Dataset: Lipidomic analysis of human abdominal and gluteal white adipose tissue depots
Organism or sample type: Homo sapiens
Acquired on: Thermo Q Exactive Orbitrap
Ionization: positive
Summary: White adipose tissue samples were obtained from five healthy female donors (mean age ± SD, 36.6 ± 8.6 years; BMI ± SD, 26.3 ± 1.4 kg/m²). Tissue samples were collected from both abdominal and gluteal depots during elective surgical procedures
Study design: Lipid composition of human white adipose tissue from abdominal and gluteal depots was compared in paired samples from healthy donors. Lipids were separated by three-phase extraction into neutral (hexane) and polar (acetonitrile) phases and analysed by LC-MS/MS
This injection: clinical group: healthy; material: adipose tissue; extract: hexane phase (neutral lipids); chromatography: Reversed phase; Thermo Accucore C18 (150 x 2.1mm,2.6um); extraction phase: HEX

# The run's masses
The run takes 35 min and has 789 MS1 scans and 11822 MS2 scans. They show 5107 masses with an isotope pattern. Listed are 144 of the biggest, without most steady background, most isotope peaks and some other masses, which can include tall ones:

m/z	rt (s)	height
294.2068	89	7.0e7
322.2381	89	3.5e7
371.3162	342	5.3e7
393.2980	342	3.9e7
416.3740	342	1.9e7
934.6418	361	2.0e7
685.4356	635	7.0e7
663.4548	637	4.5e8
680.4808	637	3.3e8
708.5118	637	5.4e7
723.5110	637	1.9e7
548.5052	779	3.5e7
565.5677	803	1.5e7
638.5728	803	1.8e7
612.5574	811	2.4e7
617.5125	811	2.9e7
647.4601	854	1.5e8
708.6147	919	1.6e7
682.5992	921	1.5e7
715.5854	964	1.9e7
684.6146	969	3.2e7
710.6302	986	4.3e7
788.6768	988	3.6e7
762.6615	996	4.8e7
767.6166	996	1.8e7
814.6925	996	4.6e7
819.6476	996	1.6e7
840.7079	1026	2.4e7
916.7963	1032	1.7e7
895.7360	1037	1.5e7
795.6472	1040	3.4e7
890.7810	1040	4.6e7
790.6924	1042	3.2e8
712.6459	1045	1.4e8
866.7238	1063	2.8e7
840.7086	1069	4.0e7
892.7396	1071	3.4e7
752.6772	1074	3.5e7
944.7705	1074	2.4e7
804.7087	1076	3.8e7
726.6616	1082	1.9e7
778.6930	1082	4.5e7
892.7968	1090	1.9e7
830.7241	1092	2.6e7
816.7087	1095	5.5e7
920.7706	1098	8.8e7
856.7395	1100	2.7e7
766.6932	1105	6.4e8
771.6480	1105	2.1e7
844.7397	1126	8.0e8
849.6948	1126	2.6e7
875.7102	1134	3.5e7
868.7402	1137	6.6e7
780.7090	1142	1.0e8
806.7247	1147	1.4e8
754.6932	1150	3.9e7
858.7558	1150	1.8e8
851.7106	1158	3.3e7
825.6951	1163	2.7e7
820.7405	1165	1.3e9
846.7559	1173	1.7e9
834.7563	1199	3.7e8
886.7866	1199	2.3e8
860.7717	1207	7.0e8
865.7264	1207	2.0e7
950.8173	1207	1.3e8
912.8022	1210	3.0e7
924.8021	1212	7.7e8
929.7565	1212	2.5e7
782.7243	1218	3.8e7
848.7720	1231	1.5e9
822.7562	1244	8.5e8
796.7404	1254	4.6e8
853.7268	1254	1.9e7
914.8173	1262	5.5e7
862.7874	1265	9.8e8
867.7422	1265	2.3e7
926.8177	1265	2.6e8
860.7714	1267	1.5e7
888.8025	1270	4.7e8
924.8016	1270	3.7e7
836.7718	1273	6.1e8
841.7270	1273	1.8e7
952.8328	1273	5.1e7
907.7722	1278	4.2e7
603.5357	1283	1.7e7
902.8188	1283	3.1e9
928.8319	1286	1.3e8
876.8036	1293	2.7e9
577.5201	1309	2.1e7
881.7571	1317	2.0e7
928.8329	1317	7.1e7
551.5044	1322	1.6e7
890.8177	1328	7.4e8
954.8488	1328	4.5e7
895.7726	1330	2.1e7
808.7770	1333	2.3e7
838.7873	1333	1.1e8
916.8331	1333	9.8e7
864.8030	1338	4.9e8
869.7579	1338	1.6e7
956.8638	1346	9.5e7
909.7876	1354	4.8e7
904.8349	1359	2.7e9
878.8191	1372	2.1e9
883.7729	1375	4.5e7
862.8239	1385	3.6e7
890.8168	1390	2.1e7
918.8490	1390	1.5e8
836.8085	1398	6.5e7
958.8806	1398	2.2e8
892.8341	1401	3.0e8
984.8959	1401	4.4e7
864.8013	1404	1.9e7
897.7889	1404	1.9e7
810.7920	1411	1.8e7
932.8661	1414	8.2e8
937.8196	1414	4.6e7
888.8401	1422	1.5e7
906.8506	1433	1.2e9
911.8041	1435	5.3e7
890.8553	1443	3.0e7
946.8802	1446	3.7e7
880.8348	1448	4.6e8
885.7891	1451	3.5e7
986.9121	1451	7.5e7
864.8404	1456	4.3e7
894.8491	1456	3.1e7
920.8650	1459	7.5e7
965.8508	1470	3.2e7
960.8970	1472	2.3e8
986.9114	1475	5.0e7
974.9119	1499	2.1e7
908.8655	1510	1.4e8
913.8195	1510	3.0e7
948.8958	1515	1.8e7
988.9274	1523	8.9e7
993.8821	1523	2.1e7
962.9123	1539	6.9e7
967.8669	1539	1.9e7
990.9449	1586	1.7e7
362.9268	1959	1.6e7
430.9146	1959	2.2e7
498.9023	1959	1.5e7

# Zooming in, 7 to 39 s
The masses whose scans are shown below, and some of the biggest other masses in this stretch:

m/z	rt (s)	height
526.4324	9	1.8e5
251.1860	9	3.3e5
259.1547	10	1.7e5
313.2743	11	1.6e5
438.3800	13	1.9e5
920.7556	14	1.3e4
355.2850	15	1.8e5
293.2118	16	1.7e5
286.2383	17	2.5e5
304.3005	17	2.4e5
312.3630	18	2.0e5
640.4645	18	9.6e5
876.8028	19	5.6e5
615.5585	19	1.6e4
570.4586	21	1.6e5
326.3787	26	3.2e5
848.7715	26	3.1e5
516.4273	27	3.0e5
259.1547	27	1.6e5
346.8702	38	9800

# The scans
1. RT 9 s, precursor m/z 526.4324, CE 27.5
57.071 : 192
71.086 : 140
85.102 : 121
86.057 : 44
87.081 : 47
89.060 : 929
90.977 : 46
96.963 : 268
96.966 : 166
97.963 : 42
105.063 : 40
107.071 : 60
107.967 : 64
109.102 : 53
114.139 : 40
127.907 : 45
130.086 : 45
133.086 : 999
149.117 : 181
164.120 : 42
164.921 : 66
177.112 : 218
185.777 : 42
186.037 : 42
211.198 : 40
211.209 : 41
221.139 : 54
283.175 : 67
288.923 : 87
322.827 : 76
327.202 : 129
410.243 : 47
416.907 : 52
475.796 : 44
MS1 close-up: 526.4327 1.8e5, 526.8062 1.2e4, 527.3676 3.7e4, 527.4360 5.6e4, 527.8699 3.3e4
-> C27H60NO8+; most likely C27H56O8 as [M+NH4]+. No structure assigned. Likely class: Organooxygen compounds.
Possible structures for C27H56O8 [M+NH4]+ (probability): 0.30 CCCCCCCCCCCCCOCCOCCOCCOCCOCCOCCOCCO | 0.07 CC(C)CCCCCCCCCCOCCOCCOCCOCCOCCOCCOCCO | 0.63 something else
Peaks: 57.071 C4H9+ | 71.086 C5H11+ | 85.102 C6H13+ | 87.081 C5H11O+ | 107.071 C4H11O3+ | 109.102 C8H13+ | 327.202 C14H31O8+ (C13H29N lost)

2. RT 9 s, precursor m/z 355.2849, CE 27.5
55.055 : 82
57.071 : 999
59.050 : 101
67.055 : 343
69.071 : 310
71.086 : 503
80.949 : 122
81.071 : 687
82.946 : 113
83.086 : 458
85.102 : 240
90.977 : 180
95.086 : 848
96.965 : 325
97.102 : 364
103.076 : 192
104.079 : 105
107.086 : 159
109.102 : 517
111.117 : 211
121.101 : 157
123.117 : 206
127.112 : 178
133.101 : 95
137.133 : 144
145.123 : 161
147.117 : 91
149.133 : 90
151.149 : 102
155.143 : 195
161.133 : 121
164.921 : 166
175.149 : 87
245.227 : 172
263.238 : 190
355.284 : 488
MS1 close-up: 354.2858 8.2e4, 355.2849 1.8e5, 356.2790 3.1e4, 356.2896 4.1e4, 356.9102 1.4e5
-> The ion is C21H39O4+.
Peaks: 55.055 C4H7+ | 57.071 C4H9+ | 59.050 C3H7O+ | 67.055 C5H7+ | 69.071 C5H9+ | 71.086 C5H11+ | 81.071 C6H9+ | 83.086 C6H11+ | 85.102 C6H13+ | 95.086 C7H11+ | 97.102 C7H13+ | 103.076 C5H11O2+ | 107.086 C8H11+ | 109.102 C8H13+ | 111.117 C8H15+ | 127.112 C8H15O+ | 133.101 C10H13+ | 145.123 C8H17O2+ | 147.117 C11H15+ | 151.149 C11H19+ | 155.143 C10H19O+ | 161.133 C12H17+ | 175.149 C13H19+ | 245.227 C18H29+ | 263.238 C18H31O+ (C3H8O3 lost) | 355.284 C21H39O4+ (precursor)

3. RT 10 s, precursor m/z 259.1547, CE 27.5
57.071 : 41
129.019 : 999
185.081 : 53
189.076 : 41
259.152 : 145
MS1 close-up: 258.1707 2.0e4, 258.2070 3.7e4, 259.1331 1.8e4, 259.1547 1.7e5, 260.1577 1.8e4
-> C13H23O5+; most likely C13H22O5 as [M+H]+. No structure assigned. Likely class: Keto acids and derivatives.
Possible structures for C13H22O5 [M+H]+ (probability): 0.07 bis(2-methylpropyl) 3-oxopentanedioate, CC(C)COC(=O)CC(=O)CC(=O)OCC(C)C | 0.07 dibutyl 3-oxopentanedioate, CCCCOC(=O)CC(=O)CC(=O)OCCCC | 0.06 dibutyl 2-acetylpropanedioate, CCCCOC(=O)C(C(C)=O)C(=O)OCCCC | 0.05 bis(2-methylpropyl) 2-acetylpropanedioate, CC(=O)C(C(=O)OCC(C)C)C(=O)OCC(C)C | 0.75 something else
Peaks: 57.071 C4H9+ | 129.019 C5H5O4+ (C8H18O lost) | 185.081 C9H13O4+ (C4H10O lost) | 189.076 C8H13O5+ (C5H10 lost) | 259.152 C13H23O5+ (precursor)

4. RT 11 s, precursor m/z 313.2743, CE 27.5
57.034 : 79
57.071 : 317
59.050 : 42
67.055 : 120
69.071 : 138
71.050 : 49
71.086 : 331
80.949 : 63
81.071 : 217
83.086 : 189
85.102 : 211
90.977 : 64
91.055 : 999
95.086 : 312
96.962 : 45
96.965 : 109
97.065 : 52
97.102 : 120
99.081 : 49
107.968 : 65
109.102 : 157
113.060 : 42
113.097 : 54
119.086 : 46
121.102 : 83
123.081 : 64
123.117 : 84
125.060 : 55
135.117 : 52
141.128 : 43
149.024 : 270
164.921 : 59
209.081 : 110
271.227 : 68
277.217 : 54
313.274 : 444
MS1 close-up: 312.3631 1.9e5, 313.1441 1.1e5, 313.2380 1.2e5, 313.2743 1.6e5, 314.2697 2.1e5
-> The ion is C19H37O3+. Possibly formed in the source.
Peaks: 57.034 C3H5O+ | 57.071 C4H9+ | 59.050 C3H7O+ | 67.055 C5H7+ | 69.071 C5H9+ | 71.050 C4H7O+ | 71.086 C5H11+ | 81.071 C6H9+ | 83.086 C6H11+ | 85.102 C6H13+ | 91.055 C7H7+ | 95.086 C7H11+ | 97.065 C6H9O+ | 97.102 C7H13+ | 99.081 C6H11O+ | 109.102 C8H13+ | 113.060 C6H9O2+ | 113.097 C7H13O+ | 119.086 C9H11+ | 123.081 C8H11O+ | 125.060 C7H9O2+ | 141.128 C9H17O+ (C10H20O2 lost) | 313.274 C19H37O3+ (precursor)

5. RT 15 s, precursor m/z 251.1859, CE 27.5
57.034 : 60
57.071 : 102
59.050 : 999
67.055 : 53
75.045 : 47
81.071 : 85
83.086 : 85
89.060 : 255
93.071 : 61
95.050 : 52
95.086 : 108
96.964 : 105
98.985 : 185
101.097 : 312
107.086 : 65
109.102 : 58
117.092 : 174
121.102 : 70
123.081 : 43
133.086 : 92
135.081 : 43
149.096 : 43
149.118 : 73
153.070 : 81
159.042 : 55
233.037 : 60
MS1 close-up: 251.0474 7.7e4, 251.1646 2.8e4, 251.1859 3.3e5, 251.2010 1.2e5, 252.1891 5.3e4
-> C12H27O5+; most likely C12H26O5 as [M+H]+. No structure assigned.
Peaks: 57.034 C3H5O+ | 57.071 C4H9+ (C8H18O5 lost) | 59.050 C3H7O+ (C9H20O4 lost) | 67.055 C5H7+ | 75.045 C3H7O2+ (C9H20O3 lost) | 81.071 C6H9+ | 83.086 C6H11+ | 89.060 C4H9O2+ (C8H18O3 lost) | 93.071 C7H9+ | 95.050 C6H7O+ | 95.086 C7H11+ | 101.097 C6H13O+ (C6H14O4 lost) | 107.086 C8H11+ | 109.102 C8H13+ | 117.092 C6H13O2+ (C6H14O3 lost) | 123.081 C8H11O+ | 133.086 C6H13O3+ (C6H14O2 lost) | 135.081 C9H11O+ | 149.096 C10H13O+

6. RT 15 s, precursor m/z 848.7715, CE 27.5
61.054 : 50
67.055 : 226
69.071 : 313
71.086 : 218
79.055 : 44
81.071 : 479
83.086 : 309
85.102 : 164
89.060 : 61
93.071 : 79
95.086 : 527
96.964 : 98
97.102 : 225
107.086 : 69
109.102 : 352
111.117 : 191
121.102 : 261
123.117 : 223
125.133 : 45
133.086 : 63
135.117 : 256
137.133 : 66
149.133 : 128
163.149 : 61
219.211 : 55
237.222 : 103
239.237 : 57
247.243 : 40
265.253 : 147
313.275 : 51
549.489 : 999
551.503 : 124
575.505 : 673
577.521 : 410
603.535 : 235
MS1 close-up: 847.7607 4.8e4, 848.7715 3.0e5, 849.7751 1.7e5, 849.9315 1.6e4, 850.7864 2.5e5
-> [M+NH4]+ of TG 50:2, C53H98O6 (rule-based lipid annotation). Sum composition; the individual chains are not resolved.
Peaks: 67.055 C5H7+ | 69.071 C5H9+ | 71.086 C5H11+ | 79.055 C6H7+ | 81.071 C6H9+ | 83.086 C6H11+ | 85.102 C6H13+ | 93.071 C7H9+ | 95.086 C7H11+ | 97.102 C7H13+ | 107.086 C8H11+ | 109.102 C8H13+ | 111.117 C8H15+ | 125.133 C9H17+ | 163.149 C12H19+ | 219.211 C16H27+ | 237.222 C16H29O+ | 239.237 C16H31O+ | 247.243 C18H31+ | 265.253 C18H33O+ | 313.275 C19H37O3+ | 549.489 C35H65O4+ | 575.505 C37H67O4+ | 577.521 C37H69O4+

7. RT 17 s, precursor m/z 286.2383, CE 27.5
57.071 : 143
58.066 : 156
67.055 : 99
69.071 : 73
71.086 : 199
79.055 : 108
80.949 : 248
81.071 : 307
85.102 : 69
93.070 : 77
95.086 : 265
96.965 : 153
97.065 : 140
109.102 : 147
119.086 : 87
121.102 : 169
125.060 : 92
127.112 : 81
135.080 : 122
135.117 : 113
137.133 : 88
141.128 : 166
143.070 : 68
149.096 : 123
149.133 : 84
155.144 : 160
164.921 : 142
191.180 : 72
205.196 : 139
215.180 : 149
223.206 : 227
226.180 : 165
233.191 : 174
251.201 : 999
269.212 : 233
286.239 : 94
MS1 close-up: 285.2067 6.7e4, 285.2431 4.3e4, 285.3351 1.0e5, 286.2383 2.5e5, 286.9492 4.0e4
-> C16H32NO3+; most likely C16H28O3 as [M+NH4]+. No structure assigned.
Peaks: 57.071 C4H9+ | 67.055 C5H7+ | 69.071 C5H9+ | 71.086 C5H11+ | 79.055 C6H7+ | 81.071 C6H9+ | 85.102 C6H13+ | 93.070 C7H9+ | 95.086 C7H11+ (C9H21NO3 lost) | 97.065 C6H9O+ (C10H23NO2 lost) | 109.102 C8H13+ (C8H19NO3 lost) | 119.086 C9H11+ | 125.060 C7H9O2+ | 127.112 C8H15O+ (C8H17NO2 lost) | 135.080 C9H11O+ | 141.128 C9H17O+ (C7H15NO2 lost) | 143.070 C7H11O3+ (C9H21N lost) | 149.096 C10H13O+ | 155.144 C10H19O+ (C6H13NO2 lost) | 191.180 C14H23+ | 205.196 C15H25+ | 215.180 C16H23+ | 223.206 C15H27O+ (CH5NO2 lost) | 226.180 C13H24NO2+ (C3H8O lost) | 233.191 C16H25O+ (2 H2O + NH3 lost) | 251.201 C16H27O2+ (H2O + NH3 lost) | 269.212 C16H29O3+ (NH3 lost) | 286.239 C16H32NO3+ (precursor)

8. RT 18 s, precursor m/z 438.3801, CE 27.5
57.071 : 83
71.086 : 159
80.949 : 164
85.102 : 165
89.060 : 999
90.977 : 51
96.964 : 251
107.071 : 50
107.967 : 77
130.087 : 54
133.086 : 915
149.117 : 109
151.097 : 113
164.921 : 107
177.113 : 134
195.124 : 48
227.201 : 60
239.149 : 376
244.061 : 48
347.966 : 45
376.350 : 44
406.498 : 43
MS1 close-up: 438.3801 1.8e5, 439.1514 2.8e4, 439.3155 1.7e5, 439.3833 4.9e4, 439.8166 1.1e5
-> C23H52NO6+; most likely C23H48O6 as [M+NH4]+. No structure assigned. Likely class: Organooxygen compounds.
Peaks: 57.071 C4H9+ | 71.086 C5H11+ | 85.102 C6H13+ | 107.071 C4H11O3+ | 151.097 C6H15O4+ | 195.124 C8H19O5+ | 227.201 C14H27O2+ | 239.149 C10H23O6+ (C13H29N lost)

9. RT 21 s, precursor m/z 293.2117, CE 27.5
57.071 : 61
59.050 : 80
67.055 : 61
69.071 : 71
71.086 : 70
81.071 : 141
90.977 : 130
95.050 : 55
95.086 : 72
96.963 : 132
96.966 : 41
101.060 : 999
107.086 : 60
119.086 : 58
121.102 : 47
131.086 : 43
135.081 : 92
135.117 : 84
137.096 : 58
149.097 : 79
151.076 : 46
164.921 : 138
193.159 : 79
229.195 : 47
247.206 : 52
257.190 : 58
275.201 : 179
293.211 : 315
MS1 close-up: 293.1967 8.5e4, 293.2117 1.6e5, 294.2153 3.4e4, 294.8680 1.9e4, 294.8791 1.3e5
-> The ion is C18H29O3+.
Peaks: 57.071 C4H9+ | 59.050 C3H7O+ | 67.055 C5H7+ | 69.071 C5H9+ | 71.086 C5H11+ | 81.071 C6H9+ | 95.050 C6H7O+ (C12H22O2 lost) | 95.086 C7H11+ (C11H18O3 lost) | 101.060 C5H9O2+ (C13H20O lost) | 107.086 C8H11+ (C10H18O3 lost) | 119.086 C9H11+ (C9H18O3 lost) | 131.086 C10H11+ (C8H18O3 lost) | 135.081 C9H11O+ (C9H18O2 lost) | 137.096 C9H13O+ (C9H16O2 lost) | 149.097 C10H13O+ (C8H16O2 lost) | 151.076 C9H11O2+ (C9H18O lost) | 193.159 C13H21O+ (C5H8O2 lost) | 229.195 C17H25+ (CH2O2 + H2O lost) | 247.206 C17H27O+ (CH2O2 lost) | 257.190 C18H25O+ (2 H2O lost) | 275.201 C18H27O2+ (H2O lost) | 293.211 C18H29O3+ (precursor)

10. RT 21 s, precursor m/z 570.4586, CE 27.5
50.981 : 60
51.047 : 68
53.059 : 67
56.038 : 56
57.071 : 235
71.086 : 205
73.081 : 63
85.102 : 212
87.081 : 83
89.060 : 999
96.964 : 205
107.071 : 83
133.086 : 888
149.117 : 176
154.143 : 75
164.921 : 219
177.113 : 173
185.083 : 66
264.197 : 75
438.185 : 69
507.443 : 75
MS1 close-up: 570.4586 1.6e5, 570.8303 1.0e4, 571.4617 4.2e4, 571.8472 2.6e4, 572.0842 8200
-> C29H64NO9+; most likely C29H60O9 as [M+NH4]+. No structure assigned. Likely class: Organooxygen compounds.
Possible structures for C29H60O9 [M+NH4]+ (probability): 0.12 CCCCCCCCCCCCCOCCOCCOCCOCCOCCOCCOCCOCCO | 0.10 CCCCCCCCCCCC(C)OCCOCCOCCOCCOCCOCCOCCOCCO | 0.05 CCCCCCCCCCOCCOCCOCCOCCOCCOCCOCCOCCOC(C)C | 0.03 CC(C)CCCCCCCCCCOCCOCCOCCOCCOCCOCCOCCOCCO | 0.70 something else
Peaks: 57.071 C4H9+ | 71.086 C5H11+ | 85.102 C6H13+ | 87.081 C5H11O+ | 89.060 C4H9O2+ | 107.071 C4H11O3+ | 133.086 C6H13O3+ | 177.113 C8H17O4+ | 264.197 C16H26NO2+

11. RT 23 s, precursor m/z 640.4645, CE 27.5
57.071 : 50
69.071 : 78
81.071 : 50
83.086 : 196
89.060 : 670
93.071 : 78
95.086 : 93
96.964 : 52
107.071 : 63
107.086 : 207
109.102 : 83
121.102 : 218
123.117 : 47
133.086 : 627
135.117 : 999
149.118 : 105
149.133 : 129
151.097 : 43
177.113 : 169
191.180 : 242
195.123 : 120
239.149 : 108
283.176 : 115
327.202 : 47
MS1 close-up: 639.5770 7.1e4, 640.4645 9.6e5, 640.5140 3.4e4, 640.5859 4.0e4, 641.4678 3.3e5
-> Tentative composition C32H66NO11+. The call may need more than this one scan.
Peaks: 57.071 C4H9+ | 69.071 C5H9+ | 81.071 C6H9+ | 83.086 C6H11+ | 89.060 C4H9O2+ | 93.071 C7H9+ | 95.086 C7H11+ | 107.071 C4H11O3+ | 107.086 C8H11+ | 109.102 C8H13+ | 133.086 C6H13O3+ | 151.097 C6H15O4+ | 177.113 C8H17O4+ | 191.180 C14H23+ | 195.123 C8H19O5+ | 239.149 C10H23O6+ | 283.176 C12H27O7+ | 327.202 C14H31O8+

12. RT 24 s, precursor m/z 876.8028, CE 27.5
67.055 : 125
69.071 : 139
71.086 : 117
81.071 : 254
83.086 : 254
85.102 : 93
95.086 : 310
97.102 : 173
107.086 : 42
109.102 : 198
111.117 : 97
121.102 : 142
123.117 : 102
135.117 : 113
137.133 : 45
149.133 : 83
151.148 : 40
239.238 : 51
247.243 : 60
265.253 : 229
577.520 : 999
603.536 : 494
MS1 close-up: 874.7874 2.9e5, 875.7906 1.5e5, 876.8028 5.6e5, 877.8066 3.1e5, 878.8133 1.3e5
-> [M+NH4]+ of TG 52:2, C55H102O6 (rule-based lipid annotation). Only the total of carbons and double bonds is known.
Peaks: 67.055 C5H7+ | 69.071 C5H9+ | 71.086 C5H11+ | 81.071 C6H9+ | 83.086 C6H11+ | 85.102 C6H13+ | 95.086 C7H11+ | 97.102 C7H13+ | 107.086 C8H11+ | 109.102 C8H13+ | 111.117 C8H15+ | 151.148 C11H19+ | 239.238 C16H31O+ | 247.243 C18H31+ | 265.253 C18H33O+ | 577.520 C37H69O4+ | 603.536 C39H71O4+

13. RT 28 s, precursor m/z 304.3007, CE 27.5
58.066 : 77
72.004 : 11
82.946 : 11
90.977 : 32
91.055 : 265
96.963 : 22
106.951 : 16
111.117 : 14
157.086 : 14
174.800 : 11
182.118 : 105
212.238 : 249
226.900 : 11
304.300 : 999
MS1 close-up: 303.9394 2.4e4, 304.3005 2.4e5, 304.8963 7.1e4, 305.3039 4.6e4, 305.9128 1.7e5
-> [M]+ of C21H38N: Benzododecinium, CCCCCCCCCCCC[N+](C)(C)Cc1ccccc1, or an isomer much like it. Likely class: Benzene and substituted derivatives.
Peaks: 58.066 C3H8N+ | 91.055 C7H7+ | 111.117 C8H15+ (C13H23N lost) | 212.238 C14H30N+ (C7H8 lost) | 304.300 C21H38N+ (precursor)

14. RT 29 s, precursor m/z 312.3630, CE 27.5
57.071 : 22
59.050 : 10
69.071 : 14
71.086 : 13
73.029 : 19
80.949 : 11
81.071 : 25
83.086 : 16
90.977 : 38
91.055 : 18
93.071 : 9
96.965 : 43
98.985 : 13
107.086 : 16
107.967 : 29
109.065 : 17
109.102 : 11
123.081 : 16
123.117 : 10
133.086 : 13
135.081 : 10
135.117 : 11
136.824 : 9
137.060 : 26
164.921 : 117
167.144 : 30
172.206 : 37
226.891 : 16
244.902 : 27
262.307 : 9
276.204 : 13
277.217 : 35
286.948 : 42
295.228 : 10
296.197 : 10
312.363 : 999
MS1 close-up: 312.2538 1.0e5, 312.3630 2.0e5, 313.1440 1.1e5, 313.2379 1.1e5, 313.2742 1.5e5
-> Tentative composition C21H46N+. The call may need more than this one scan. The spectrum may be mixed.

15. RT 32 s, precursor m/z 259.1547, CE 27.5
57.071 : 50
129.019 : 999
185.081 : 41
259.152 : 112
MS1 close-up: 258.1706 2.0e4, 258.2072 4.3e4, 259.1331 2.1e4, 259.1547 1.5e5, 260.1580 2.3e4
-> C13H23O5+; most likely C13H22O5 as [M+H]+. No structure assigned. Likely class: Keto acids and derivatives.
Possible structures for C13H22O5 [M+H]+ (probability): 0.07 bis(2-methylpropyl) 3-oxopentanedioate, CC(C)COC(=O)CC(=O)CC(=O)OCC(C)C | 0.07 dibutyl 3-oxopentanedioate, CCCCOC(=O)CC(=O)CC(=O)OCCCC | 0.06 dibutyl 2-acetylpropanedioate, CCCCOC(=O)C(C(C)=O)C(=O)OCCCC | 0.05 bis(2-methylpropyl) 2-acetylpropanedioate, CC(=O)C(C(=O)OCC(C)C)C(=O)OCC(C)C | 0.75 something else
Peaks: 57.071 C4H9+ | 129.019 C5H5O4+ (C8H18O lost) | 185.081 C9H13O4+ (C4H10O lost) | 259.152 C13H23O5+ (precursor)

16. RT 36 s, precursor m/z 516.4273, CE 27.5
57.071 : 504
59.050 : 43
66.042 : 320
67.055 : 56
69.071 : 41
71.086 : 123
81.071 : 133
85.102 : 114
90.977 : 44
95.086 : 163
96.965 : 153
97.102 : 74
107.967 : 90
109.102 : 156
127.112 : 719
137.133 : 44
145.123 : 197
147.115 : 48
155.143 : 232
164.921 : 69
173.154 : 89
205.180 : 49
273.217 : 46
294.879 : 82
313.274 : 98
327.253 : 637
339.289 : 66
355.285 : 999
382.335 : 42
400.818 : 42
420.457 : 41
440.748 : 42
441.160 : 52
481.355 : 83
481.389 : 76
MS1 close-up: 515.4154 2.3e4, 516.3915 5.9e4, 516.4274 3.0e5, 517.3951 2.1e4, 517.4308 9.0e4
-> C29H58NO6+; most likely C29H54O6 as [M+NH4]+. No structure assigned. Likely class: Glycerolipids.
Peaks: 57.071 C4H9+ | 59.050 C3H7O+ | 67.055 C5H7+ | 69.071 C5H9+ | 71.086 C5H11+ | 81.071 C6H9+ | 85.102 C6H13+ | 95.086 C7H11+ | 97.102 C7H13+ | 109.102 C8H13+ | 127.112 C8H15O+ | 145.123 C8H17O2+ | 155.143 C10H19O+ | 173.154 C10H21O2+ | 205.180 C11H25O3+ | 327.253 C19H35O4+ (C10H23NO2 lost) | 355.285 C21H39O4+ (C8H19NO2 lost)

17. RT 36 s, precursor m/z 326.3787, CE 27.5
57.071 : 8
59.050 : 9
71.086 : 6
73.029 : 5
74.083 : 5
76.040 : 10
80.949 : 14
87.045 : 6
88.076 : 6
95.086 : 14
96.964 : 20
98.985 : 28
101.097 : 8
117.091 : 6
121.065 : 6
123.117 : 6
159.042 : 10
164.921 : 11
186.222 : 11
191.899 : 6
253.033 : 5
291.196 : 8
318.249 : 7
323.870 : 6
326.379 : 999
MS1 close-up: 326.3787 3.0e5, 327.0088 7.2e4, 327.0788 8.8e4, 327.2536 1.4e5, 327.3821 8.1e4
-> Tentative composition C22H48N+. A better scan would help confirm this.

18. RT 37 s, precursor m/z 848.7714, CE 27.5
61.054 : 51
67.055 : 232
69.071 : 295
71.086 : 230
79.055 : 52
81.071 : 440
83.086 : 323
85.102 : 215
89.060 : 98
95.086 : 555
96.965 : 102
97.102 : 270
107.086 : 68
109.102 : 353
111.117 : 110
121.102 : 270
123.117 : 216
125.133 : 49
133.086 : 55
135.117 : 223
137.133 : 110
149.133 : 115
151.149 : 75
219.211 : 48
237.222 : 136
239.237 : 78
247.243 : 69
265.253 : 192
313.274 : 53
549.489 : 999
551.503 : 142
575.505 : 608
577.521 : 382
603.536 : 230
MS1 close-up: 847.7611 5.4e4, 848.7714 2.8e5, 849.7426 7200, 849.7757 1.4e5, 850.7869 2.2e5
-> Lipid: TG 50:2 (C53H98O6, [M+NH4]+).
Peaks: 67.055 C5H7+ | 69.071 C5H9+ | 71.086 C5H11+ | 79.055 C6H7+ | 81.071 C6H9+ | 83.086 C6H11+ | 85.102 C6H13+ | 95.086 C7H11+ | 97.102 C7H13+ | 107.086 C8H11+ | 109.102 C8H13+ | 111.117 C8H15+ | 125.133 C9H17+ | 151.149 C11H19+ | 219.211 C16H27+ | 237.222 C16H29O+ | 239.237 C16H31O+ | 247.243 C18H31+ | 549.489 C35H65O4+ | 575.505 C37H67O4+ | 577.521 C37H69O4+ | 603.536 C39H71O4+

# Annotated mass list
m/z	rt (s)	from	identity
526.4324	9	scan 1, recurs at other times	probably C27H56O8 [M+NH4]+ (perhaps background, or a peak's tail)
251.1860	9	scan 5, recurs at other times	probably C12H26O5 [M+H]+ (perhaps background, or a peak's tail)
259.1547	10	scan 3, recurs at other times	probably C13H22O5 [M+H]+ (perhaps background, or a peak's tail)
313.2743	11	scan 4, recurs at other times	C19H37O3+ (perhaps background, or a peak's tail)
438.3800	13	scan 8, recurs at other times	probably C23H48O6 [M+NH4]+ (perhaps background, or a peak's tail)
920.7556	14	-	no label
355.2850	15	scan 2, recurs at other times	C21H39O4+ (perhaps background, or a peak's tail)
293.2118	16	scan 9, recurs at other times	C18H29O3+ (perhaps background, or a peak's tail)
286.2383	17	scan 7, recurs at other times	probably C16H28O3 [M+NH4]+ (perhaps background, or a peak's tail)
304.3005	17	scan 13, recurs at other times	Benzododecinium or an isomer, C21H38N [M]+, usually a lab contaminant (perhaps background, or a peak's tail)
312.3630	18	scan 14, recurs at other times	tentatively C21H46N+ (the spectrum may be mixed) (perhaps background, or a peak's tail)
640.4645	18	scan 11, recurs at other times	tentatively C32H66NO11+ (perhaps background, or a peak's tail)
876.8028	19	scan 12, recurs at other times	TG 52:2, C55H102O6 [M+NH4]+ (perhaps background, or a peak's tail)
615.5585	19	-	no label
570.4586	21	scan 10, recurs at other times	probably C29H60O9 [M+NH4]+ (perhaps background, or a peak's tail)
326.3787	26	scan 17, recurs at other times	tentatively C22H48N+ (perhaps background, or a peak's tail)
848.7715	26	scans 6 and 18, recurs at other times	TG 50:2, C53H98O6 [M+NH4]+ (perhaps background, or a peak's tail)
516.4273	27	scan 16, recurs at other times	probably C29H54O6 [M+NH4]+ (perhaps background, or a peak's tail)
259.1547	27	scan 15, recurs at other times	probably C13H22O5 [M+H]+ (perhaps background, or a peak's tail)
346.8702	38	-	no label